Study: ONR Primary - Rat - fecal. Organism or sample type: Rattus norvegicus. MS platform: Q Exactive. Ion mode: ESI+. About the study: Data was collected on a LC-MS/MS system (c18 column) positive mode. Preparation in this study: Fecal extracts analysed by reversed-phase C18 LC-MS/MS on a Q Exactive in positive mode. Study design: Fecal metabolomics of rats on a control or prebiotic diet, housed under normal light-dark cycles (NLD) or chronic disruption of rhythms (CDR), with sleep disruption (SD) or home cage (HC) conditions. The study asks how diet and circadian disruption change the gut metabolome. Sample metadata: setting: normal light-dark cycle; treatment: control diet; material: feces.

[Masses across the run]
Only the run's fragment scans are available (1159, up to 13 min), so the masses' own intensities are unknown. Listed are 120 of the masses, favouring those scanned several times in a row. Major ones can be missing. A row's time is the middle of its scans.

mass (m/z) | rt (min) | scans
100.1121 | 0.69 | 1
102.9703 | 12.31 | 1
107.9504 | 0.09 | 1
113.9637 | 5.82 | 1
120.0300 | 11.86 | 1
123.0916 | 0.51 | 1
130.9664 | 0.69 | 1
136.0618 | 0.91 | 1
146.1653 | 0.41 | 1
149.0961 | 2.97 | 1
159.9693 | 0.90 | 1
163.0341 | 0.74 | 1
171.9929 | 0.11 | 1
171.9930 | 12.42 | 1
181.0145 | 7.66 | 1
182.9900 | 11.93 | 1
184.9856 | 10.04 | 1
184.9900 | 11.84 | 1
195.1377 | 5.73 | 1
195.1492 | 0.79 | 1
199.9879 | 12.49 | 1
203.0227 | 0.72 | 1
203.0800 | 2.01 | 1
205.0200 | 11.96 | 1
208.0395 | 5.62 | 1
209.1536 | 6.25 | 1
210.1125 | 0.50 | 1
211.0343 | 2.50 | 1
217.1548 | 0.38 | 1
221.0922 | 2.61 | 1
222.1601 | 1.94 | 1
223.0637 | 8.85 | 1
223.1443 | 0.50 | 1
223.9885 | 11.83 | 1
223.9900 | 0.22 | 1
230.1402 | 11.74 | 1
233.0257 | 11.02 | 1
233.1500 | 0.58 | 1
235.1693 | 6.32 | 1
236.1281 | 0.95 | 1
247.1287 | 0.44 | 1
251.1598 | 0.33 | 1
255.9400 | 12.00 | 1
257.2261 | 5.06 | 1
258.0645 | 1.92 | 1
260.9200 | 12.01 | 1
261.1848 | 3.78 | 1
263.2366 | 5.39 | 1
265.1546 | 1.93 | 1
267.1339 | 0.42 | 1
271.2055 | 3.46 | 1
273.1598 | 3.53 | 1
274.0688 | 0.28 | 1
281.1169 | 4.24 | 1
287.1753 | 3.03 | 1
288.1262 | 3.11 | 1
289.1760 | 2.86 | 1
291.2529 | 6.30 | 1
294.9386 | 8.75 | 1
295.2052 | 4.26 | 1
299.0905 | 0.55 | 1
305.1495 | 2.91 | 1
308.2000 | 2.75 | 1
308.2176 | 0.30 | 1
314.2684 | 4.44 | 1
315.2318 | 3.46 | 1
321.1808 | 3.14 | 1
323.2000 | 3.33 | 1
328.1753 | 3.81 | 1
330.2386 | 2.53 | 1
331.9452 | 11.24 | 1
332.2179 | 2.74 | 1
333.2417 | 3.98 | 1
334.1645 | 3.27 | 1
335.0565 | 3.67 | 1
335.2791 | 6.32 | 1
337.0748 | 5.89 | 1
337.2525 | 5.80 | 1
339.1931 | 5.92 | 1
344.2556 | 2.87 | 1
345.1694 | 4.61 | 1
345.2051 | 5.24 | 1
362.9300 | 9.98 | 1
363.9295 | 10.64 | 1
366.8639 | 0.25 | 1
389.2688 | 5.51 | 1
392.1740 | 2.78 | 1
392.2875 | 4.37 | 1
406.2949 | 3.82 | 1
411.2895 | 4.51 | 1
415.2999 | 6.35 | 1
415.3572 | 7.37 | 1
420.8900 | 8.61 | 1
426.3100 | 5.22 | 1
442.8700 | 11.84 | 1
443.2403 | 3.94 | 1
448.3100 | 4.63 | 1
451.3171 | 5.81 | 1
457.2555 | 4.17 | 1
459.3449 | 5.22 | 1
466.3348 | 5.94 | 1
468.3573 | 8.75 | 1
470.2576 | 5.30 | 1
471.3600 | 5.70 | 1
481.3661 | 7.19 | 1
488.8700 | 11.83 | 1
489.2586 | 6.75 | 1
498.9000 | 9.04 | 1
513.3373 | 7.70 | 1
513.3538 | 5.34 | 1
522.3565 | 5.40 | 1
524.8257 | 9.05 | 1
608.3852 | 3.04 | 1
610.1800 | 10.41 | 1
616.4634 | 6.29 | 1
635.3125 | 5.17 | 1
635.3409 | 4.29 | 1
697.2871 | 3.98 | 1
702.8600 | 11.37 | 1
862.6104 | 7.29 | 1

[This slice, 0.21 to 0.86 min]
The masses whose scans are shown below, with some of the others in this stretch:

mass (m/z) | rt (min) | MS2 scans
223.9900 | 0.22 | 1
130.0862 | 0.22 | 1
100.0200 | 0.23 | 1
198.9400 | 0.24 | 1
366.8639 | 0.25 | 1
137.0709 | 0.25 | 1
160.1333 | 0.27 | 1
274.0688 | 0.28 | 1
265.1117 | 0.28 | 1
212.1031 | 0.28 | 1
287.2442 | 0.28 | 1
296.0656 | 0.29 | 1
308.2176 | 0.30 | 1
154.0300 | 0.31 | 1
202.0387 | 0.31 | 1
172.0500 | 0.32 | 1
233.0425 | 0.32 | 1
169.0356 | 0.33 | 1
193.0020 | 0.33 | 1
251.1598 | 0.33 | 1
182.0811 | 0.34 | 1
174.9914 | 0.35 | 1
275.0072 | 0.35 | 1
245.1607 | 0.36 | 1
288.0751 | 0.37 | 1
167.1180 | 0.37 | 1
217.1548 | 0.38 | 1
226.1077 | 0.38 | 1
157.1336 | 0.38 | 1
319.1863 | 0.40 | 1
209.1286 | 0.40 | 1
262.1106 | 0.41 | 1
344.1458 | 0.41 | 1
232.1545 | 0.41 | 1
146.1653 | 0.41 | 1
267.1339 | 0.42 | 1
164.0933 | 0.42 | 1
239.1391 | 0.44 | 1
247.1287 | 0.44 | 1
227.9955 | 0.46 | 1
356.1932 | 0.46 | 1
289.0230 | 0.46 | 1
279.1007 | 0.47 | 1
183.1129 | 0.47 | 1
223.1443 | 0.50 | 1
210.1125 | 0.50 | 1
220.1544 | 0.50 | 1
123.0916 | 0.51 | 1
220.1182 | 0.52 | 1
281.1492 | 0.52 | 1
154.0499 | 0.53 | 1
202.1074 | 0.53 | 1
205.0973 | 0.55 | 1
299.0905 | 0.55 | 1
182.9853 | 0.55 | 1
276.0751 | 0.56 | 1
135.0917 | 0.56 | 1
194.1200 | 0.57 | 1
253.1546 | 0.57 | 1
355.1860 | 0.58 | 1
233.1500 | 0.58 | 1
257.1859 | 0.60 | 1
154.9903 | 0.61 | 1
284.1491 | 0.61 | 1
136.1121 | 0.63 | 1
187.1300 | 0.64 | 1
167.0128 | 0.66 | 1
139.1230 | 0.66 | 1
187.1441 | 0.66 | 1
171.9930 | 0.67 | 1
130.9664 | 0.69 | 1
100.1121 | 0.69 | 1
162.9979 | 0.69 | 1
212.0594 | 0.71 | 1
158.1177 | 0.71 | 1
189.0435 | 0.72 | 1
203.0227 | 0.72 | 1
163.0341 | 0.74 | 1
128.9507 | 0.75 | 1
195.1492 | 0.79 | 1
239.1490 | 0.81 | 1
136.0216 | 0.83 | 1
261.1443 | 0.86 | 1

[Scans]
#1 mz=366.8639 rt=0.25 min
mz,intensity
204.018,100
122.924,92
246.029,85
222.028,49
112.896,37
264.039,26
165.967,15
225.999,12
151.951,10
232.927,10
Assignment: No annotation.

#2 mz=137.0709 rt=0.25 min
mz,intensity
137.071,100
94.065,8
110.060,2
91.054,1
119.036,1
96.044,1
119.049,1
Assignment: Tentatively 1-Methylnicotinamide, C[n+]1cccc(C(N)=O)c1 (C7H9N2O, [M]+). (p = 0.52).
Peaks: 94.065 = C6H8N+ (loss of HNCO); 96.044 = C5H6NO+ (loss of C2H3N); 110.060 = C6H8NO+ (loss of HCN); 119.036 = C7H5NO+•; 137.071 = C7H9N2O+ precursor
Structure candidates for C7H9N2O [M]+, most likely first: 1-Methylnicotinamide, C[n+]1cccc(C(N)=O)c1 0.52; other 0.48

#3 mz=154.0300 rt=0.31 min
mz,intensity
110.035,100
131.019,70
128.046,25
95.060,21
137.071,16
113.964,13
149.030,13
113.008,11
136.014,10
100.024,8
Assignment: No annotation.

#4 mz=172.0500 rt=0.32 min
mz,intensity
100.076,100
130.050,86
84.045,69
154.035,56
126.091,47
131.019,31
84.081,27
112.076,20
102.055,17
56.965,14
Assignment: No confident match or formula.

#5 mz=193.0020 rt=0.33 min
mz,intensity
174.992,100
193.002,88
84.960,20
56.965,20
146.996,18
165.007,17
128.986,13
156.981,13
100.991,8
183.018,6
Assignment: Likely calcium adduct ion: CaC4H9O6+. (p = 0.76)

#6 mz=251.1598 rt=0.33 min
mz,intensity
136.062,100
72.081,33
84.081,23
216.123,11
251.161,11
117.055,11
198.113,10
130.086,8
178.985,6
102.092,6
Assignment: Best ion formula, uncertain: C10H23N2O5+. Another ion of the same compound would help confirm this.

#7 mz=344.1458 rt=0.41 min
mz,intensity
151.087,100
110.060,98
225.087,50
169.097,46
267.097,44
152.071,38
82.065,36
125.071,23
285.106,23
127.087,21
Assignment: Best ion formula, uncertain: C14H22N3O7+. (p = 0.70).
Peaks: 82.065 = C5H8N+; 110.060 = C6H8NO+; 125.071 = C6H9N2O+; 127.087 = C6H11N2O+; 151.087 = C8H11N2O+ (loss of C6H11NO6); 152.071 = C8H10NO2+ (loss of C6H12N2O5); 169.097 = C8H13N2O2+ (loss of C6H9NO5); 225.087 = C10H13N2O4+ (loss of C4H9NO3); 267.097 = C12H15N2O5+ (loss of C2H7NO2)

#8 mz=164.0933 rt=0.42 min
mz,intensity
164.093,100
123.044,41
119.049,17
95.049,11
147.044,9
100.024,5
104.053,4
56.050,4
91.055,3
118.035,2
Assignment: Best ion formula, uncertain: C7H10N5+.

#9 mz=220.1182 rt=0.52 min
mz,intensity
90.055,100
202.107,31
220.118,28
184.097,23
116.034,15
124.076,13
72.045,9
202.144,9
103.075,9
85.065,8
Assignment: pantothenic acid, C9H17NO5, [M+H]+, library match (level 2). SMILES CC(C)(CO)C(O)C(=O)NCCC(=O)O.
Peaks: 72.045 = C3H6NO+ (loss of C6H12O4); 85.065 = C5H9O+ (loss of C4H9NO4); 90.055 = C3H8NO2+ (loss of C6H10O3); 103.075 = C5H11O2+ (loss of C4H7NO3); 116.034 = C4H6NO3+ (loss of C5H12O2); 124.076 = C7H10NO+; 184.097 = C9H14NO3+ (loss of 2 H2O); 202.107 = C9H16NO4+ (loss of H2O); 220.118 = C9H18NO5+ precursor

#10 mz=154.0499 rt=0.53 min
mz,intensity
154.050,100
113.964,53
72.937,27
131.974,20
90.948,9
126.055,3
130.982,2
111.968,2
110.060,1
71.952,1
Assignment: Reads as inorganic or metal-containing ion. (p = 0.80)

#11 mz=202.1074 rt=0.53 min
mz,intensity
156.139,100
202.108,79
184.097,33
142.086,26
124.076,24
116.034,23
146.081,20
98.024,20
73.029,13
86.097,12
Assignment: Elutes with scan 9, and the two masses fit one molecule, C9H17NO5, as [M+H]+ there and [M+H-H2O]+ here. The ion is then C9H16NO4+.
Peaks: 73.029 = C3H5O2+ (loss of C6H11NO2); 86.097 = C5H12N+ (loss of C4H4O4); 98.024 = C4H4NO2+ (loss of C5H12O2); 116.034 = C4H6NO3+ (loss of C5H10O); 124.076 = C7H10NO+ (loss of C2H6O3); 142.086 = C7H12NO2+ (loss of C2H4O2); 146.081 = C6H12NO3+ (loss of C3H4O); 184.097 = C9H14NO3+ (loss of H2O); 202.108 = C9H16NO4+ precursor

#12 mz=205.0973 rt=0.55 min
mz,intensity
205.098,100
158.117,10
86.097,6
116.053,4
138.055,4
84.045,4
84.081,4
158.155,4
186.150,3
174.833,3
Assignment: Composition C11H13N2O2+; not identified further. This scan alone may not settle the call.

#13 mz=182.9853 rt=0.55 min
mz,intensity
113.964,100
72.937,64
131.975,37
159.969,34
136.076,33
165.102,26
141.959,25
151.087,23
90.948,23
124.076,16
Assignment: Likely iron adduct ion: FeC5H7N2O2+. (p = 0.94)

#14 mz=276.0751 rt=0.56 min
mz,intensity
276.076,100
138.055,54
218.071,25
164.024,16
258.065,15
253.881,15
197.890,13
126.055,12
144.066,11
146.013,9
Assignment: Neutral losses: H2O to 258.065. By mass alone: 144.066 C6H10NO3+, 138.055 C7H8NO2+, 126.055 C6H8NO2+. Formula candidates: C7H20NO6P2+, score 0.19.

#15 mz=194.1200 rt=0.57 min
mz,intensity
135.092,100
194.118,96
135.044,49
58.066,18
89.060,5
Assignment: C11H16NO2+; most likely C11H15NO2 as [M+H]+. No structure assigned.

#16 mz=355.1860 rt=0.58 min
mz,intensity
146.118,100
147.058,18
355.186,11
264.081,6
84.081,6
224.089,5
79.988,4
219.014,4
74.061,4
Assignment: C17H27N2O6+; most likely C17H26N2O6 as [M+H]+. No structure assigned. This scan alone may not settle the call. (p = 0.72).
Peaks: 84.081 = C5H10N+; 146.118 = C7H16NO2+; 355.186 = C17H27N2O6+ precursor

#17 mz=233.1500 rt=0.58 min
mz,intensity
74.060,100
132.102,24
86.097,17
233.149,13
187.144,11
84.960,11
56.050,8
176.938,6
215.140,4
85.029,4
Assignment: C10H21N2O4+; most likely C10H20N2O4 as [M+H]+. No structure assigned. (p = 0.97). Likely class: Carboxylic acids and derivatives.
Peaks: 56.050 = C3H6N+ (loss of C7H15NO4); 74.060 = C3H8NO+ (loss of C7H13NO3); 86.097 = C5H12N+ (loss of C5H9NO4); 132.102 = C6H14NO2+ (loss of C4H7NO2); 187.144 = C9H19N2O2+ (loss of CH2O2); 233.149 = C10H21N2O4+ precursor

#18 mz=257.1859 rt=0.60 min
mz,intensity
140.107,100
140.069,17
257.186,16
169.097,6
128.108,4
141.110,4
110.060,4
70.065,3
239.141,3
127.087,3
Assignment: Best ion formula, uncertain: C13H25N2O3+. Another ion of the same compound would help confirm this. (p = 0.77).
Peaks: 128.108 = C7H14NO+ (loss of C6H11NO2); 140.107 = C8H14NO+ (loss of C5H11NO2); 169.097 = C8H13N2O2+ (loss of C5H12O); 257.186 = C13H25N2O3+ precursor

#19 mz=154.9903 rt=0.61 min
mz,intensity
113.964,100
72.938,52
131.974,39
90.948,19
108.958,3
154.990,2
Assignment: Reads as inorganic or metal-containing ion. (p = 0.80)

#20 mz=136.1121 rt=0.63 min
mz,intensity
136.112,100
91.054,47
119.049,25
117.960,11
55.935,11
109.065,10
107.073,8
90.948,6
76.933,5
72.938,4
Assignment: Composition C9H14N+; not identified further.

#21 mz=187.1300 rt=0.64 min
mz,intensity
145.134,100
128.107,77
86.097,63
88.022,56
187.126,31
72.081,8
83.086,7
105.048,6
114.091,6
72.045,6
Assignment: By mass alone: 145.134 C7H17N2O+, 128.107 C7H14NO+.

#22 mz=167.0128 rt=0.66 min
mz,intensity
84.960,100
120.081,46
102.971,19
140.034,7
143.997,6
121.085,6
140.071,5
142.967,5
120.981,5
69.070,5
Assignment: Likely calcium adduct ion: CaC5H7N2O2+. (p = 0.86)

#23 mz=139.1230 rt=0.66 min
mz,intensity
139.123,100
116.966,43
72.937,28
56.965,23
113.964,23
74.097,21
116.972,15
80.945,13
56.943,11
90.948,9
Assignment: Best ion formula, uncertain: C8H15N2+. This spectrum alone may not be enough to confirm it. Some main peaks are unassigned, so the spectrum may be mixed.

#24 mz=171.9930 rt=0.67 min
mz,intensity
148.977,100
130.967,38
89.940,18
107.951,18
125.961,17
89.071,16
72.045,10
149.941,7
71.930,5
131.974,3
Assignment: Reads as inorganic or metal-containing ion. (p = 0.80)

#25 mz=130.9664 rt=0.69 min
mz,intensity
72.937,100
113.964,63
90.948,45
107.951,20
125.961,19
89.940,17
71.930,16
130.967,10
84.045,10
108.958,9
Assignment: Reads as inorganic or metal-containing ion. (p = 0.80)

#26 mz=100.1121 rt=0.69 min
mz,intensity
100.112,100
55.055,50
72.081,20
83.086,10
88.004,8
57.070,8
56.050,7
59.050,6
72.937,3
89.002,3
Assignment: Tentatively Cyclohexylamine, NC1CCCCC1 (C6H13N, [M+H]+). (p = 0.53).
Peaks: 55.055 = C4H7+ (loss of C2H7N); 56.050 = C3H6N+ (loss of C3H8); 57.070 = C4H9+ (loss of C2H5N); 72.081 = C4H10N+ (loss of C2H4); 83.086 = C6H11+ (loss of NH3); 100.112 = C6H14N+ precursor
Structure candidates for C6H13N [M+H]+, most likely first: Cyclohexylamine, NC1CCCCC1 0.53; other 0.47

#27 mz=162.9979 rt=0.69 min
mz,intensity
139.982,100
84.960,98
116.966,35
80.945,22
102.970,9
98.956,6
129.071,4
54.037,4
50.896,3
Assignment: Reads as inorganic or metal-containing ion. (p = 0.80)

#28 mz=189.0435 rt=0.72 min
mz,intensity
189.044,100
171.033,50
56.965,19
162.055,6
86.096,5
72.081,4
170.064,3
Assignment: Neutral losses: H2O to 171.033. By mass alone: 72.081 C4H10N+.

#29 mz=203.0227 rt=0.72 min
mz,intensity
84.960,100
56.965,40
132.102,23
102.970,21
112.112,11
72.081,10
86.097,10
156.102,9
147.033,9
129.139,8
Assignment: Likely calcium adduct ion: CaC6H11O5+. (p = 0.87)

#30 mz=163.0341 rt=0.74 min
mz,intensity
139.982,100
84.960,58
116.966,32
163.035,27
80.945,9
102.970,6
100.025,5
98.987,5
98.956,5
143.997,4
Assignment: Reads as inorganic or metal-containing ion. (p = 0.80)

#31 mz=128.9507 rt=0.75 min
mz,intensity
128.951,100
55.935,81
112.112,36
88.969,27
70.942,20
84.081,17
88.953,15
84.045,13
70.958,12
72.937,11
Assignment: Reads as inorganic or metal-containing ion. (p = 0.80)

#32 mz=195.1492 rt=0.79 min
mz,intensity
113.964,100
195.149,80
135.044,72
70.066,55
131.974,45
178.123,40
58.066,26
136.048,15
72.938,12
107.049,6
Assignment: C11H19N2O+; most likely C11H15NO as [M+NH4]+. No structure assigned.

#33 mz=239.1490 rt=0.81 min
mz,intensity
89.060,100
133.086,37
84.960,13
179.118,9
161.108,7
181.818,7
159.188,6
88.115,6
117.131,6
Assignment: Tentatively pentaethylene glycol, OCCOCCOCCOCCOCCO (C10H22O6, [M+H]+). (p = 0.66).
Peaks: 89.060 = C4H9O2+ (loss of C6H14O4); 133.086 = C6H13O3+ (loss of C4H10O3)
Structure candidates for C10H22O6 [M+H]+, most likely first: pentaethylene glycol, OCCOCCOCCOCCOCCO 0.66; other 0.34

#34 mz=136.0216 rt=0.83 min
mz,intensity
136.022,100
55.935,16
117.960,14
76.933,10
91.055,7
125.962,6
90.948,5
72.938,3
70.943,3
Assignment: Reads as inorganic or metal-containing ion. (p = 0.80)

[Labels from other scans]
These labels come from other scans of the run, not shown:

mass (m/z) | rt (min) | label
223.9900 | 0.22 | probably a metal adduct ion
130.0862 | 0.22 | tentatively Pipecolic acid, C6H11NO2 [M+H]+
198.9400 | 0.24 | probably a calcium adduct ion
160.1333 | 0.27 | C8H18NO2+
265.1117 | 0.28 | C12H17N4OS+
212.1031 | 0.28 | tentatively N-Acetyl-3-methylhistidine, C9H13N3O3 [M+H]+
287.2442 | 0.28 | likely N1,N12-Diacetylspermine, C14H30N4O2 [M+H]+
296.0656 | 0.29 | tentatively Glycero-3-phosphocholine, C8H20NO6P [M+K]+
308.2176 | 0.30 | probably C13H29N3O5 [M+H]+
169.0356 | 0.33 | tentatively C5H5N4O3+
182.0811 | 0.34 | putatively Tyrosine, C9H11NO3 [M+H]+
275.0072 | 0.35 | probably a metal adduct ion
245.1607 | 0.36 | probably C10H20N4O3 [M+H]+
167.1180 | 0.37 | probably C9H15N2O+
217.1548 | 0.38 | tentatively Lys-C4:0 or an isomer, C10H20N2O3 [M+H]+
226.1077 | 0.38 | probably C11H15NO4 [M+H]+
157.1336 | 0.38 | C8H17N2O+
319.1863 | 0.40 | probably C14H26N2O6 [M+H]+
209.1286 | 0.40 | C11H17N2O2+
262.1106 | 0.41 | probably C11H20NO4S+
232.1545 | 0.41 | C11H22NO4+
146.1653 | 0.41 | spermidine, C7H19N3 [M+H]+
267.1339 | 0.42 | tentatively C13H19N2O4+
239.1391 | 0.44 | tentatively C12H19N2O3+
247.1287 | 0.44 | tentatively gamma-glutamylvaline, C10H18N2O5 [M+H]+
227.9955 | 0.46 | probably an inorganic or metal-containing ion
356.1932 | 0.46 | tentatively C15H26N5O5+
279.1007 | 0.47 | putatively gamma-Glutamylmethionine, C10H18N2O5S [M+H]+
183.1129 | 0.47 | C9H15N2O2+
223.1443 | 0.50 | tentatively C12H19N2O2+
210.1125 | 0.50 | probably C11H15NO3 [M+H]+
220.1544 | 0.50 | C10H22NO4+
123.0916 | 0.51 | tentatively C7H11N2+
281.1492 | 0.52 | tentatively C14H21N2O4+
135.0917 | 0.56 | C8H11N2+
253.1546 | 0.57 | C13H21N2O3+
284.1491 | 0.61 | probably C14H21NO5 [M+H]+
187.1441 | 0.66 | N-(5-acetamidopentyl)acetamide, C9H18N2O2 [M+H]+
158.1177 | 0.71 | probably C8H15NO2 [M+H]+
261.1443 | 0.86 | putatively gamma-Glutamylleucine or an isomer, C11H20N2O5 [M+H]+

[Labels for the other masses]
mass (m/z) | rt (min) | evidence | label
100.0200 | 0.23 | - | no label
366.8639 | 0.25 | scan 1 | no label
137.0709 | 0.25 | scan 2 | tentatively 1-Methylnicotinamide, C7H9N2O [M]+
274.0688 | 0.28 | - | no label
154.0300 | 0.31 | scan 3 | no label
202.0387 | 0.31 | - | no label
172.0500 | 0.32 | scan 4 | no label
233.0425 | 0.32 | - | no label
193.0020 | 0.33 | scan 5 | probably a calcium adduct ion
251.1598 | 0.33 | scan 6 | tentatively C10H23N2O5+
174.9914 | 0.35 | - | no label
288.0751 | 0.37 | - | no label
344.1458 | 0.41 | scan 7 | tentatively C14H22N3O7+
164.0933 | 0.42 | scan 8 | tentatively C7H10N5+
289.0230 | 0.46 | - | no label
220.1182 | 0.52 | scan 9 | putatively pantothenic acid, C9H17NO5 [M+H]+
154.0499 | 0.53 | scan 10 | probably an inorganic or metal-containing ion
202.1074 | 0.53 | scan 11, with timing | probably [M+H-H2O]+ of the molecule that gives 220.1182 (putatively pantothenic acid)
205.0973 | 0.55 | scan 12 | probably C11H13N2O2+
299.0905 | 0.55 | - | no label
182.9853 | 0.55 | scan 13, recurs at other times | probably an iron adduct ion (perhaps background, or a peak's tail)
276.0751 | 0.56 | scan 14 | no label
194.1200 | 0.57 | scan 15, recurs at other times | probably C11H15NO2 [M+H]+ (perhaps background, or a peak's tail)
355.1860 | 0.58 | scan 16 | probably C17H26N2O6 [M+H]+
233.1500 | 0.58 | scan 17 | probably C10H20N2O4 [M+H]+
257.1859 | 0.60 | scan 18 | tentatively C13H25N2O3+
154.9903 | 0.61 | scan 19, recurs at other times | probably an inorganic or metal-containing ion (perhaps background, or a peak's tail)
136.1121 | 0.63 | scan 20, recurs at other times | probably C9H14N+ (perhaps background, or a peak's tail)
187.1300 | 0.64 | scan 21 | no label
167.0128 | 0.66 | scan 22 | probably a calcium adduct ion
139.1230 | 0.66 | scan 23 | tentatively C8H15N2+ (the spectrum may be mixed)
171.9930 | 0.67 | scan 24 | probably an inorganic or metal-containing ion
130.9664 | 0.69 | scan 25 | probably an inorganic or metal-containing ion
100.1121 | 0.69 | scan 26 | tentatively Cyclohexylamine, C6H13N [M+H]+, usually a lab contaminant
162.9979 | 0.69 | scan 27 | probably an inorganic or metal-containing ion
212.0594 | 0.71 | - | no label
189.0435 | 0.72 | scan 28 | no label
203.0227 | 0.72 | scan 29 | probably a calcium adduct ion
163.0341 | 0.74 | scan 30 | probably an inorganic or metal-containing ion
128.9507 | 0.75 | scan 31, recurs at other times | probably an inorganic or metal-containing ion (perhaps background, or a peak's tail)
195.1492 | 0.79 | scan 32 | probably C11H15NO [M+NH4]+
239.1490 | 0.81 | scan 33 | tentatively pentaethylene glycol, C10H22O6 [M+H]+, usually a lab contaminant
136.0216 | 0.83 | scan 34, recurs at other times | probably an inorganic or metal-containing ion (perhaps background, or a peak's tail)

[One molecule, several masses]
- At 0.52 min, 2 masses probably come from one molecule, putatively pantothenic acid (C9H17NO5): 220.1182 [M+H]+ and 202.1074 [M+H-H2O]+.